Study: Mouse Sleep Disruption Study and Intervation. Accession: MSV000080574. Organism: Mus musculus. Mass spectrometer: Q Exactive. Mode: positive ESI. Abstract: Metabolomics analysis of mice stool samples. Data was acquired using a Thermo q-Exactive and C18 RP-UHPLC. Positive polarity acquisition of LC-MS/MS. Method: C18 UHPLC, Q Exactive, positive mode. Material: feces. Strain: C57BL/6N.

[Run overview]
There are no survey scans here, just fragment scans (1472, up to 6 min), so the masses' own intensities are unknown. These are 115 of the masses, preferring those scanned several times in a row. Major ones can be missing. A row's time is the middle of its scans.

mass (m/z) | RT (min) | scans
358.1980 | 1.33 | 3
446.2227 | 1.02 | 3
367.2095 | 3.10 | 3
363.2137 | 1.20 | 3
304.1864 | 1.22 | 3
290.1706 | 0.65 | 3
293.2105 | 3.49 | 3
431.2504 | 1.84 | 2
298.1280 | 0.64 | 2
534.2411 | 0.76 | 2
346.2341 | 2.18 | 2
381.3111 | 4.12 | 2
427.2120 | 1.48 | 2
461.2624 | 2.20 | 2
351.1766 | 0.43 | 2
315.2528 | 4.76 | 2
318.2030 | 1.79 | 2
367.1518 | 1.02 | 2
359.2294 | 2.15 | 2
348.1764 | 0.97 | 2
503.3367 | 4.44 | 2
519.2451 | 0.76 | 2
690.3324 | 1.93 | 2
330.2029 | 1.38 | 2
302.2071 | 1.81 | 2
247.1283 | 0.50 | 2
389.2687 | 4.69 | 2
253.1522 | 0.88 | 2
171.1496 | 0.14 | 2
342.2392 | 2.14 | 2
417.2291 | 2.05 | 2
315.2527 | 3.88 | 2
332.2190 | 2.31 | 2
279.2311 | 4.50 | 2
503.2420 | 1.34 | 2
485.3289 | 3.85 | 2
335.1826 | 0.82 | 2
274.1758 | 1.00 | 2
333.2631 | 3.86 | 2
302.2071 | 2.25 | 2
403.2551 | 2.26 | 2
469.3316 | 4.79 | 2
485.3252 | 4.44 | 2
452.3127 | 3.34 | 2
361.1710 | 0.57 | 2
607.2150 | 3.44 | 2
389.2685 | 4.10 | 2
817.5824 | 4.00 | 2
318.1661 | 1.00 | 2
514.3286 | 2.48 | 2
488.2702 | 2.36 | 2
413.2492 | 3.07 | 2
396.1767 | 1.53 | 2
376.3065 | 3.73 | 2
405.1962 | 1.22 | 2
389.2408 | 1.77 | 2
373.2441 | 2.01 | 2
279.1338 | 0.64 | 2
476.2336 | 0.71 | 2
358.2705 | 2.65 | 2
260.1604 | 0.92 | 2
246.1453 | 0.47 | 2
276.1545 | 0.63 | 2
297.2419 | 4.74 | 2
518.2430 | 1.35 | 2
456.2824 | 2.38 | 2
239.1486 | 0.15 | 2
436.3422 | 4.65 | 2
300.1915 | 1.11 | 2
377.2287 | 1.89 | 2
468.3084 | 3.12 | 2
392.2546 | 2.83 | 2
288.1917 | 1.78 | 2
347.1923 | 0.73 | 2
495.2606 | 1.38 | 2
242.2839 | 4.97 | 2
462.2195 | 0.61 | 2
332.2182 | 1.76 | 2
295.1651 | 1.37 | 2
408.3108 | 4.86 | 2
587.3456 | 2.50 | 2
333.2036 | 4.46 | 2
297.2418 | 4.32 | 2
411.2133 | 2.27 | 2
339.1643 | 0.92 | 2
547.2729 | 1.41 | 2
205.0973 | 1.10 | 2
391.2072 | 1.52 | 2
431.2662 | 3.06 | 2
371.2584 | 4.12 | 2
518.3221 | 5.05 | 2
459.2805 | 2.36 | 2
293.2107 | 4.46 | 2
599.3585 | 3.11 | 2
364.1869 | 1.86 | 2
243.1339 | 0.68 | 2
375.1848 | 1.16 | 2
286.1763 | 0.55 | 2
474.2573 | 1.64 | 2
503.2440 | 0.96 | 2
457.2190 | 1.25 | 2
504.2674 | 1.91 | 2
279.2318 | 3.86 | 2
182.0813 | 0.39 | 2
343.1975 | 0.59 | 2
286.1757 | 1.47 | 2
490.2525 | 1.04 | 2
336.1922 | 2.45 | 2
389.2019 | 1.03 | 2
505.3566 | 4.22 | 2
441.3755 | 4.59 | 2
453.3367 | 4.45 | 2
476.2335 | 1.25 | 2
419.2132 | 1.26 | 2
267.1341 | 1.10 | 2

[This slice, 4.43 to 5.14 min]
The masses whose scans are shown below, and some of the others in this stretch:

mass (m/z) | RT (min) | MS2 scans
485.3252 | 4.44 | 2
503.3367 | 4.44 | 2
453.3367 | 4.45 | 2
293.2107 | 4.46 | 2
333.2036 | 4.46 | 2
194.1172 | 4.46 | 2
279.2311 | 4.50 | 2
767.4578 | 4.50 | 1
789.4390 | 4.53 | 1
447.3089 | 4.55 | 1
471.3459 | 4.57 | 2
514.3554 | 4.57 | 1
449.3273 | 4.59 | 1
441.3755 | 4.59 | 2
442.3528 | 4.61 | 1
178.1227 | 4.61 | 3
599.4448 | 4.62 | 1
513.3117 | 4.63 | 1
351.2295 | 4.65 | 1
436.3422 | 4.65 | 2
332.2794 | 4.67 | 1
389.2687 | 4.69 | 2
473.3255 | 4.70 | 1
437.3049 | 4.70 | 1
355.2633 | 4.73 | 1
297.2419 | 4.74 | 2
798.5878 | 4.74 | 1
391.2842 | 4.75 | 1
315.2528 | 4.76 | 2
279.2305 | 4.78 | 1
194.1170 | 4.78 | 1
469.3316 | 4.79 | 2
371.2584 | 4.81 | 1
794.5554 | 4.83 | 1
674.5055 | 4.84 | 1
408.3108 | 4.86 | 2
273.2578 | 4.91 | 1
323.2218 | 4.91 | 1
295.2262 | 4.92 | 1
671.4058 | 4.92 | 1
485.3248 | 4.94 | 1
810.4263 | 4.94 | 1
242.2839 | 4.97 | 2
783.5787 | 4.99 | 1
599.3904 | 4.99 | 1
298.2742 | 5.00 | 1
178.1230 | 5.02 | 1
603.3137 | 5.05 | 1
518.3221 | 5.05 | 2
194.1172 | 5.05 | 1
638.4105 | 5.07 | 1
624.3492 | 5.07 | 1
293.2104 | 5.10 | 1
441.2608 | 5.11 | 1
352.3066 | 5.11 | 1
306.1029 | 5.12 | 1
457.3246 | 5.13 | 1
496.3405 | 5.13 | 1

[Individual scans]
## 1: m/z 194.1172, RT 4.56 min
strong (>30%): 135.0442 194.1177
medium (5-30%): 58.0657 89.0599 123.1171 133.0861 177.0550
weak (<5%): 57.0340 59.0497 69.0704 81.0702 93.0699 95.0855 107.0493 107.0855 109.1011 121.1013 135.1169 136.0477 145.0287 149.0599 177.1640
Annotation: Ion formula C11H16NO2+; adduct and structure open. (p = 1.00).
Peak formulas, by exact mass: 57.0340 C3H5O+; 58.0657 C3H8N+; 59.0497 C3H7O+; 69.0704 C5H9+; 81.0702 C6H9+; 93.0699 C7H9+; 95.0855 C7H11+; 121.1013 C9H13+; 123.1171 C9H15+; 135.0442 C8H7O2+; 135.1169 C10H15+; 194.1177 C11H16NO2+ (precursor)
Possible structures for C11H16NO2 [M]+ (probability): (4-carboxyphenyl)methyl-trimethylazanium, C[N+](C)(C)Cc1ccc(C(=O)O)cc1 15%; something else 85%

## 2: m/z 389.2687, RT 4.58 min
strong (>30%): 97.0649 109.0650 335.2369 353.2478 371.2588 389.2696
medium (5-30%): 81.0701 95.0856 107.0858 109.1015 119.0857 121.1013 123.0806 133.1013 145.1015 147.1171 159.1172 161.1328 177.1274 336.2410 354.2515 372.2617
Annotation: Ion formula C24H37O4+; adduct and structure open. (p = 1.00). Class: Steroids and steroid derivatives.
Peak formulas, by exact mass: 81.0701 C6H9+; 95.0856 C7H11+; 97.0649 C6H9O+; 107.0858 C8H11+; 109.0650 C7H9O+; 109.1015 C8H13+; 119.0857 C9H11+; 121.1013 C9H13+; 123.0806 C8H11O+; 133.1013 C10H13+; 145.1015 C11H13+; 147.1171 C11H15+; 159.1172 C12H15+; 161.1328 C12H17+; 177.1274 C12H17O+; 335.2369 C24H31O+; 353.2478 C24H33O2+; 371.2588 C24H35O3+; 389.2696 C24H37O4+ (precursor)

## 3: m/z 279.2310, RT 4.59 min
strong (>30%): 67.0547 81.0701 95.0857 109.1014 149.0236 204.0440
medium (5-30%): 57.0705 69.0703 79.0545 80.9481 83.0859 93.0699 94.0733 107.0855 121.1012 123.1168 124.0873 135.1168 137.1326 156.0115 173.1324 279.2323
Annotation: Ion formula C18H31O2+; adduct and structure open. (p = 1.00).
Peak formulas, by exact mass: 57.0705 C4H9+; 67.0547 C5H7+; 69.0703 C5H9+; 79.0545 C6H7+; 81.0701 C6H9+; 83.0859 C6H11+; 93.0699 C7H9+; 95.0857 C7H11+; 107.0855 C8H11+; 109.1014 C8H13+; 121.1012 C9H13+; 123.1168 C9H15+; 135.1168 C10H15+; 137.1326 C10H17+; 279.2323 C18H31O2+ (precursor)

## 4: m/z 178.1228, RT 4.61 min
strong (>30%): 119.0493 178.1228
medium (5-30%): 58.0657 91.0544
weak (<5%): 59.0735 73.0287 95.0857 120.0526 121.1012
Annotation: Ion formula C11H16NO+; adduct and structure open. (p = 1.00). Class: Benzene and substituted derivatives.
Peak formulas, by exact mass: 58.0657 C3H8N+; 91.0544 C7H7+; 119.0493 C8H7O+; 178.1228 C11H16NO+ (precursor)
Possible structures for C11H16NO [M]+ (probability): (3-formylphenyl)methyl-trimethylazanium, C[N+](C)(C)Cc1cccc(C=O)c1 34%; (2-formylphenyl)methyl-trimethylazanium, C[N+](C)(C)Cc1ccccc1C=O 27%; trimethyl(phenacyl)azanium, C[N+](C)(C)CC(=O)c1ccccc1 16%; (4-formylphenyl)methyl-trimethylazanium, C[N+](C)(C)Cc1ccc(C=O)cc1 4%; something else 19%

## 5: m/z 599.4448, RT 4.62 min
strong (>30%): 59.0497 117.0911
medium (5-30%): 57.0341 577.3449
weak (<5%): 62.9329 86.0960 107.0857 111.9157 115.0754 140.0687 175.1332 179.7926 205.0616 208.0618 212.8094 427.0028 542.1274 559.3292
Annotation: Low-mass fragments fit 59.0497 C3H7O+, 57.0341 C3H5O+.

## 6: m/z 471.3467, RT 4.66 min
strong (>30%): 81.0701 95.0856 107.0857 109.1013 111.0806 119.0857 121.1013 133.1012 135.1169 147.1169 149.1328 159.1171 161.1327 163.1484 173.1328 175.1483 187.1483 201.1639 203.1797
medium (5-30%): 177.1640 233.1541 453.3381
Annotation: Ion formula C30H47O4+; adduct and structure open. (p = 1.00). Class: Prenol lipids.
Peak formulas, by exact mass: 81.0701 C6H9+; 95.0856 C7H11+; 107.0857 C8H11+; 109.1013 C8H13+; 111.0806 C7H11O+; 119.0857 C9H11+; 121.1013 C9H13+; 133.1012 C10H13+; 135.1169 C10H15+; 147.1169 C11H15+; 149.1328 C11H17+; 159.1171 C12H15+; 161.1327 C12H17+; 163.1484 C12H19+; 173.1328 C13H17+; 175.1483 C13H19+; 177.1640 C13H21+; 187.1483 C14H19+; 201.1639 C15H21+; 203.1797 C15H23+; 233.1541 C15H21O2+; 453.3381 C30H45O3+

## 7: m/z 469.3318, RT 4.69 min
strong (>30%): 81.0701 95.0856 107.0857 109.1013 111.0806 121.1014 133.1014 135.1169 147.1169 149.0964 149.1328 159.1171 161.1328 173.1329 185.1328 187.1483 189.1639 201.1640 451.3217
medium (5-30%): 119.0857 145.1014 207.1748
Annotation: Ion formula C30H45O4+; adduct and structure open. (p = 1.00).
Peak formulas, by exact mass: 81.0701 C6H9+; 95.0856 C7H11+; 107.0857 C8H11+; 109.1013 C8H13+; 111.0806 C7H11O+; 119.0857 C9H11+; 121.1014 C9H13+; 133.1014 C10H13+; 135.1169 C10H15+; 145.1014 C11H13+; 147.1169 C11H15+; 149.0964 C10H13O+; 149.1328 C11H17+; 159.1171 C12H15+; 161.1328 C12H17+; 173.1329 C13H17+; 185.1328 C14H17+; 187.1483 C14H19+; 189.1639 C14H21+; 201.1640 C15H21+; 207.1748 C14H23O+; 451.3217 C30H43O3+

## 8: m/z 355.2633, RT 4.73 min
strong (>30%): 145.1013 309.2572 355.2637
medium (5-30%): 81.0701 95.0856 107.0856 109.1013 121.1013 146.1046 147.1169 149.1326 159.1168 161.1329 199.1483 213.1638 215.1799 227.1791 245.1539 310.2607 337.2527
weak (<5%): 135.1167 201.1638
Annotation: Ion formula C24H35O2+; adduct and structure open. May be an in-source fragment. (p = 1.00).
Peak formulas, by exact mass: 81.0701 C6H9+; 95.0856 C7H11+; 107.0856 C8H11+; 109.1013 C8H13+; 121.1013 C9H13+; 135.1167 C10H15+; 145.1013 C11H13+; 147.1169 C11H15+; 149.1326 C11H17+; 159.1168 C12H15+; 161.1329 C12H17+; 199.1483 C15H19+; 201.1638 C15H21+; 213.1638 C16H21+; 215.1799 C16H23+; 227.1791 C17H23+; 245.1539 C16H21O2+; 309.2572 C23H33+; 337.2527 C24H33O+; 355.2637 C24H35O2+ (precursor)

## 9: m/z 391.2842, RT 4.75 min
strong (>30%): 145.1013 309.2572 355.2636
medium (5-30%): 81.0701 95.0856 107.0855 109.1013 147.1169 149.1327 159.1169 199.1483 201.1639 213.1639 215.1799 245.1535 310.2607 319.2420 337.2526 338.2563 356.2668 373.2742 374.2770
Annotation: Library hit: 12-Ketolithocholic acid; C24H38O4; [M+H]+; CC(CCC(=O)O)C1CCC2C3CCC4CC(O)CCC4(C)C3CC(=O)C12C.
Peak formulas, by exact mass: 81.0701 C6H9+; 95.0856 C7H11+; 107.0855 C8H11+; 109.1013 C8H13+; 145.1013 C11H13+; 147.1169 C11H15+; 149.1327 C11H17+; 159.1169 C12H15+; 199.1483 C15H19+; 201.1639 C15H21+; 213.1639 C16H21+; 215.1799 C16H23+; 245.1535 C16H21O2+; 309.2572 C23H33+; 319.2420 C24H31+; 337.2526 C24H33O+; 355.2636 C24H35O2+; 373.2742 C24H37O3+

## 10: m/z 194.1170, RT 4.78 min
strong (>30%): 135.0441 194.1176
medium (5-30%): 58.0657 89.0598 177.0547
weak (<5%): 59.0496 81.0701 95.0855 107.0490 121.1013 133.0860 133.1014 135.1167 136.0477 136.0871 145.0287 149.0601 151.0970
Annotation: Ion formula C11H16NO2+; adduct and structure open. (p = 1.00).
Peak formulas, by exact mass: 58.0657 C3H8N+; 81.0701 C6H9+; 135.0441 C8H7O2+; 135.1167 C10H15+; 194.1176 C11H16NO2+ (precursor)
Possible structures for C11H16NO2 [M]+ (probability): (4-carboxyphenyl)methyl-trimethylazanium, C[N+](C)(C)Cc1ccc(C(=O)O)cc1 15%; something else 85%

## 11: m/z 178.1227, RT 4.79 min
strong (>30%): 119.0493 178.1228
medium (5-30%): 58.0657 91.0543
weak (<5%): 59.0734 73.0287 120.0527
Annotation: Ion formula C11H16NO+; adduct and structure open. (p = 1.00).
Peak formulas, by exact mass: 58.0657 C3H8N+; 91.0543 C7H7+; 119.0493 C8H7O+; 178.1228 C11H16NO+ (precursor)
Possible structures for C11H16NO [M]+ (probability): (3-formylphenyl)methyl-trimethylazanium, C[N+](C)(C)Cc1cccc(C=O)c1 34%; (2-formylphenyl)methyl-trimethylazanium, C[N+](C)(C)Cc1ccccc1C=O 27%; trimethyl(phenacyl)azanium, C[N+](C)(C)CC(=O)c1ccccc1 16%; (4-formylphenyl)methyl-trimethylazanium, C[N+](C)(C)Cc1ccc(C=O)cc1 4%; something else 19%

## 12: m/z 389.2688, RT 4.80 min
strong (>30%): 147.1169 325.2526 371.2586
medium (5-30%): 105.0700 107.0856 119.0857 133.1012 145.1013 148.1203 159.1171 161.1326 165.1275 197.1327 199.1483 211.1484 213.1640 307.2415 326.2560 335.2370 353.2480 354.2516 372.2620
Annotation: Ion formula C24H37O4+; adduct and structure open. (p = 1.00).
Peak formulas, by exact mass: 105.0700 C8H9+; 107.0856 C8H11+; 119.0857 C9H11+; 133.1012 C10H13+; 145.1013 C11H13+; 147.1169 C11H15+; 159.1171 C12H15+; 161.1326 C12H17+; 165.1275 C11H17O+; 197.1327 C15H17+; 199.1483 C15H19+; 211.1484 C16H19+; 213.1640 C16H21+; 307.2415 C23H31+; 325.2526 C23H33O+; 335.2370 C24H31O+; 353.2480 C24H33O2+; 371.2586 C24H35O3+

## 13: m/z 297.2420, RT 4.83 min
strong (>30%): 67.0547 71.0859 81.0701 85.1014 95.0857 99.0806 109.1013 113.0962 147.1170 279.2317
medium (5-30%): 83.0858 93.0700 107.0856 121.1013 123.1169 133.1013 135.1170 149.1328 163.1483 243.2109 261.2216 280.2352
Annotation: Ion formula C18H33O3+; adduct and structure open. (p = 1.00).
Peak formulas, by exact mass: 67.0547 C5H7+; 71.0859 C5H11+; 81.0701 C6H9+; 83.0858 C6H11+; 85.1014 C6H13+; 93.0700 C7H9+; 95.0857 C7H11+; 99.0806 C6H11O+; 107.0856 C8H11+; 109.1013 C8H13+; 113.0962 C7H13O+; 121.1013 C9H13+; 123.1169 C9H15+; 133.1013 C10H13+; 135.1170 C10H15+; 147.1170 C11H15+; 149.1328 C11H17+; 163.1483 C12H19+; 243.2109 C18H27+; 261.2216 C18H29O+; 279.2317 C18H31O2+

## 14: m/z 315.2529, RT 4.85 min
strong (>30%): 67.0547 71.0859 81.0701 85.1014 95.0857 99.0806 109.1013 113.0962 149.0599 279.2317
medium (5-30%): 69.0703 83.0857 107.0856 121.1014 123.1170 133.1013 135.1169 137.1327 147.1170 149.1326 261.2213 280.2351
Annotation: Ion C18H35O4+, likely [M+H]+ of C18H34O4; structure open. (p = 0.94). Class: Fatty Acyls.
Peak formulas, by exact mass: 67.0547 C5H7+; 69.0703 C5H9+; 71.0859 C5H11+; 81.0701 C6H9+; 83.0857 C6H11+; 85.1014 C6H13+; 95.0857 C7H11+; 99.0806 C6H11O+; 107.0856 C8H11+; 109.1013 C8H13+; 113.0962 C7H13O+; 121.1014 C9H13+; 123.1170 C9H15+; 133.1013 C10H13+; 135.1169 C10H15+; 137.1327 C10H17+; 147.1170 C11H15+; 149.1326 C11H17+; 261.2213 C18H29O+; 279.2317 C18H31O2+

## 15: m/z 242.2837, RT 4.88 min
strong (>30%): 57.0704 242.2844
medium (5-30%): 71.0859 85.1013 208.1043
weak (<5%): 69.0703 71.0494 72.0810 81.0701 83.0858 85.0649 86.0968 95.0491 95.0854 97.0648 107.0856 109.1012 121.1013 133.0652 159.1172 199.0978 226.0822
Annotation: Ion formula C16H36N+; adduct and structure open. (p = 1.00).
Peak formulas, by exact mass: 57.0704 C4H9+; 69.0703 C5H9+; 71.0859 C5H11+; 83.0858 C6H11+; 85.1013 C6H13+; 86.0968 C5H12N+; 242.2844 C16H36N+ (precursor)

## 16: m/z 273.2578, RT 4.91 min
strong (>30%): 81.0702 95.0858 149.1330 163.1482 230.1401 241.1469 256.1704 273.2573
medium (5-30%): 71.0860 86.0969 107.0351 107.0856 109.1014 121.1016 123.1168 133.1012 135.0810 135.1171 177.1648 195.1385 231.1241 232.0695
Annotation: Low-mass fragments fit 163.1482 C12H19+, 149.1330 C11H17+, 135.1171 C10H15+, 133.1012 C10H13+, 123.1168 C9H15+, 121.1016 C9H13+, 109.1014 C8H13+, 107.0856 C8H11+, 95.0858 C7H11+, 81.0702 C6H9+, 71.0860 C5H11+.

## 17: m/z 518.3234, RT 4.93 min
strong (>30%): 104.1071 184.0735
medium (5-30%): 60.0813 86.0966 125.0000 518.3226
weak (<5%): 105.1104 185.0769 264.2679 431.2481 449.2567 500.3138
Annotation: [M+H]+ of LPC 18:3, C26H48NO7P (rule-based lipid annotation). Double-bond position and branching are not determined.
Peak formulas, by exact mass: 60.0813 C3H10N+; 86.0966 C5H12N+; 104.1071 C5H14NO+; 125.0000 C2H6O4P+; 184.0735 C5H15NO4P+; 264.2679 C18H34N+; 518.3226 C26H49NO7P+ (precursor)

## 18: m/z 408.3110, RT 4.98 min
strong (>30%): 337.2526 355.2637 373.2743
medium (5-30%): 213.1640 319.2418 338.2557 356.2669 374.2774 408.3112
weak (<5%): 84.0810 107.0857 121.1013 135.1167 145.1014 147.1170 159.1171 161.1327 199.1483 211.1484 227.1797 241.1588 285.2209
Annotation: Ion formula C24H42NO4+; adduct and structure open. (p = 1.00).
Peak formulas, by exact mass: 159.1171 C12H15+; 213.1640 C16H21+; 319.2418 C24H31+; 337.2526 C24H33O+; 355.2637 C24H35O2+; 373.2743 C24H37O3+; 408.3112 C24H42NO4+ (precursor)

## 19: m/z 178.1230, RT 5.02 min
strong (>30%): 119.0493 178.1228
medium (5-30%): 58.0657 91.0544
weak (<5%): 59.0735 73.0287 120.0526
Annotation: Ion formula C11H16NO+; adduct and structure open. (p = 1.00).
Peak formulas, by exact mass: 58.0657 C3H8N+; 91.0544 C7H7+; 119.0493 C8H7O+; 178.1228 C11H16NO+ (precursor)
Possible structures for C11H16NO [M]+ (probability): (3-formylphenyl)methyl-trimethylazanium, C[N+](C)(C)Cc1cccc(C=O)c1 34%; (2-formylphenyl)methyl-trimethylazanium, C[N+](C)(C)Cc1ccccc1C=O 27%; trimethyl(phenacyl)azanium, C[N+](C)(C)CC(=O)c1ccccc1 16%; (4-formylphenyl)methyl-trimethylazanium, C[N+](C)(C)Cc1ccc(C=O)cc1 4%; something else 19%

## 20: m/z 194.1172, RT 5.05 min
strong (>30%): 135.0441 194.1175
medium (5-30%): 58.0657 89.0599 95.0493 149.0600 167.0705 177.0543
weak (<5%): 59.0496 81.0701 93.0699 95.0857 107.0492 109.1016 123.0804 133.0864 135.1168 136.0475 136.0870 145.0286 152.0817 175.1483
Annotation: Ion formula C11H16NO2+; adduct and structure open. (p = 1.00).
Peak formulas, by exact mass: 58.0657 C3H8N+; 59.0496 C3H7O+; 81.0701 C6H9+; 93.0699 C7H9+; 95.0493 C6H7O+; 95.0857 C7H11+; 107.0492 C7H7O+; 109.1016 C8H13+; 123.0804 C8H11O+; 135.0441 C8H7O2+; 135.1168 C10H15+; 149.0600 C9H9O2+; 194.1175 C11H16NO2+ (precursor)
Possible structures for C11H16NO2 [M]+ (probability): (4-carboxyphenyl)methyl-trimethylazanium, C[N+](C)(C)Cc1ccc(C(=O)O)cc1 15%; something else 85%

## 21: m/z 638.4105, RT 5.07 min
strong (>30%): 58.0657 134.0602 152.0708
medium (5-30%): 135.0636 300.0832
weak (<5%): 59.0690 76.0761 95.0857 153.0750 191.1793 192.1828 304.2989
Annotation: Low-mass fragments fit 58.0657 C3H8N+. Ranked ion formulas (unconfirmed): C31H60NO12+ 0.45.

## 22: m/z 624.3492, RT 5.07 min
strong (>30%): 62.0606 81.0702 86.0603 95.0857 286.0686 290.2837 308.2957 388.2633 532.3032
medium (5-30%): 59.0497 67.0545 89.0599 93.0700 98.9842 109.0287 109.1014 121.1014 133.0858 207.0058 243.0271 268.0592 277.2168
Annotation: Low-mass fragments fit 121.1014 C9H13+, 109.1014 C8H13+, 109.0287 C6H5O2+, 95.0857 C7H11+, 93.0700 C7H9+, 89.0599 C4H9O2+, 86.0603 C4H8NO+, 81.0702 C6H9+, 67.0545 C5H7+, 62.0606 C2H8NO+, 59.0497 C3H7O+. Possible markers: 89.0599 (polyethylene glycol unit). Ranked ion formulas (unconfirmed): C29H55NO11P+ 0.08.

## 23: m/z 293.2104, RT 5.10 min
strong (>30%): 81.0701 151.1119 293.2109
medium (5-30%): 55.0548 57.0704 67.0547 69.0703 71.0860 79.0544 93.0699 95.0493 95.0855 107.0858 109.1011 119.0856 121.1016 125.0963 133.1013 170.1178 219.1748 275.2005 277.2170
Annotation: Ion formula C18H29O3+; adduct and structure open. (p = 1.00).
Peak formulas, by exact mass: 55.0548 C4H7+; 57.0704 C4H9+; 67.0547 C5H7+; 69.0703 C5H9+; 71.0860 C5H11+; 79.0544 C6H7+; 81.0701 C6H9+; 93.0699 C7H9+; 95.0493 C6H7O+; 95.0855 C7H11+; 107.0858 C8H11+; 109.1011 C8H13+; 119.0856 C9H11+; 121.1016 C9H13+; 125.0963 C8H13O+; 133.1013 C10H13+; 151.1119 C10H15O+; 219.1748 C15H23O+; 275.2005 C18H27O2+; 293.2109 C18H29O3+ (precursor)

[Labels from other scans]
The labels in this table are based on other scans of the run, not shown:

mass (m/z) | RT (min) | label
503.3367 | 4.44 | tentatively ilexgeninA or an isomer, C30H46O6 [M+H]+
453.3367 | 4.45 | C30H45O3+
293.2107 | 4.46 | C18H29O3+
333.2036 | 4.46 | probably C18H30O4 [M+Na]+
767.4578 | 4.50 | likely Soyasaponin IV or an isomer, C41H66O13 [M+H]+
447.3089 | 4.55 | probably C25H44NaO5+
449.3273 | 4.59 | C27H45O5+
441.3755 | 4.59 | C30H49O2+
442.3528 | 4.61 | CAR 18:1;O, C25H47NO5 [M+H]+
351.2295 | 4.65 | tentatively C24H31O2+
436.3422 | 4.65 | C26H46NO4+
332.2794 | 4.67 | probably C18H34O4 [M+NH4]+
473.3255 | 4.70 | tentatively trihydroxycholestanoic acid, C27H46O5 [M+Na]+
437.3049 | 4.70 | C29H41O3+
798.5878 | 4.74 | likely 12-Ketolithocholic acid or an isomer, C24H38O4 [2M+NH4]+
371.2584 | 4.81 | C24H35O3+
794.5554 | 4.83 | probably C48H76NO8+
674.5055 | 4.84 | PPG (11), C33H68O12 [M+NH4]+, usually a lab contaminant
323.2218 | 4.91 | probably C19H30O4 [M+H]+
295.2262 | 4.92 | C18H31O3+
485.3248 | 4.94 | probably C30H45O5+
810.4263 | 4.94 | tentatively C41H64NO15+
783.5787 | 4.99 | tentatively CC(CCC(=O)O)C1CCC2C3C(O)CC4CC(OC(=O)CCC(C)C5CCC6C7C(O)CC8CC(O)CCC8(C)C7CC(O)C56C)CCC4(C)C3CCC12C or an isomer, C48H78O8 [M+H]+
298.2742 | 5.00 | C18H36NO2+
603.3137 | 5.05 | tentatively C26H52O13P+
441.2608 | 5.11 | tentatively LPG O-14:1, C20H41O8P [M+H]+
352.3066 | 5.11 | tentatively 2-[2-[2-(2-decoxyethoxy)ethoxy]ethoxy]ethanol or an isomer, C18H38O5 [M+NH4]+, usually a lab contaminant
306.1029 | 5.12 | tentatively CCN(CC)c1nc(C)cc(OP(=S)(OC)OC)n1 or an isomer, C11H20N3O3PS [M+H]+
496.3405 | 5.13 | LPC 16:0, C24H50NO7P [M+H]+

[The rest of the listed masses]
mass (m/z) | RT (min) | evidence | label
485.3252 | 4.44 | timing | probably [M+H-H2O]+ of the molecule that gives 503.3367 (tentatively ilexgeninA or an isomer)
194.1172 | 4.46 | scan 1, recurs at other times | C11H16NO2+ (perhaps background, or a peak's tail)
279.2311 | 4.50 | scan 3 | C18H31O2+
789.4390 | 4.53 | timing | probably [M+Na]+ of the molecule that gives 767.4578 (likely Soyasaponin IV or an isomer)
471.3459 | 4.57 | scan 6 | C30H47O4+
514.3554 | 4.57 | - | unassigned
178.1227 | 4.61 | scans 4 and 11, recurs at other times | C11H16NO+ (perhaps background, or a peak's tail)
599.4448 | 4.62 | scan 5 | unassigned
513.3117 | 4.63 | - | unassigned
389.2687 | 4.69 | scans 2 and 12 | C24H37O4+
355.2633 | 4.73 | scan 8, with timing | probably [M+H-2H2O]+ of the molecule that gives 798.5878 (likely 12-Ketolithocholic acid or an isomer)
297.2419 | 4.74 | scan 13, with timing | probably [M+H-H2O]+ of the molecule that gives 315.2528 (C18H34O4)
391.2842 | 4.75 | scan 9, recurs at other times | putatively 12-Ketolithocholic acid, C24H38O4 [M+H]+ (perhaps background, or a peak's tail)
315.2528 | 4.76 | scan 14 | probably C18H34O4 [M+H]+
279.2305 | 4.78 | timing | probably [M+H-2H2O]+ of the molecule that gives 315.2528 (C18H34O4)
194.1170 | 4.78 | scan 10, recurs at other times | C11H16NO2+ (perhaps background, or a peak's tail)
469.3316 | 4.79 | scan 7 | C30H45O4+
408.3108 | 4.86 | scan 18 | C24H42NO4+
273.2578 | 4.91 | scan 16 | unassigned
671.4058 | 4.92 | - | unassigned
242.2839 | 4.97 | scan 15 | C16H36N+
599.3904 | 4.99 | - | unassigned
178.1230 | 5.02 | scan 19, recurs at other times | C11H16NO+ (perhaps background, or a peak's tail)
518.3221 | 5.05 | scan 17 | LPC 18:3, C26H48NO7P [M+H]+
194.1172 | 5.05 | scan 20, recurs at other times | C11H16NO2+ (perhaps background, or a peak's tail)
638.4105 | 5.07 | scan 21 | unassigned
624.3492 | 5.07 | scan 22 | unassigned
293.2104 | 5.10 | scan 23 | C18H29O3+
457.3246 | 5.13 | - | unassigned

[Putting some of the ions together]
- At 4.44 min, 2 masses probably come from one molecule, tentatively ilexgeninA or an isomer (C30H46O6): 503.3367 [M+H]+ and 485.3252 [M+H-H2O]+.
- At 4.50 min, 2 masses probably come from one molecule, likely Soyasaponin IV or an isomer (C41H66O13): 767.4578 [M+H]+ and 789.4390 [M+Na]+.
- At 4.74 min, 2 masses probably come from one molecule, likely 12-Ketolithocholic acid or an isomer (C24H38O4): 798.5878 [2M+NH4]+ and 355.2633 [M+H-2H2O]+.
- At 4.76 min, 3 masses probably come from one molecule, C18H34O4: 315.2528 [M+H]+, 297.2419 [M+H-H2O]+ and 279.2305 [M+H-2H2O]+.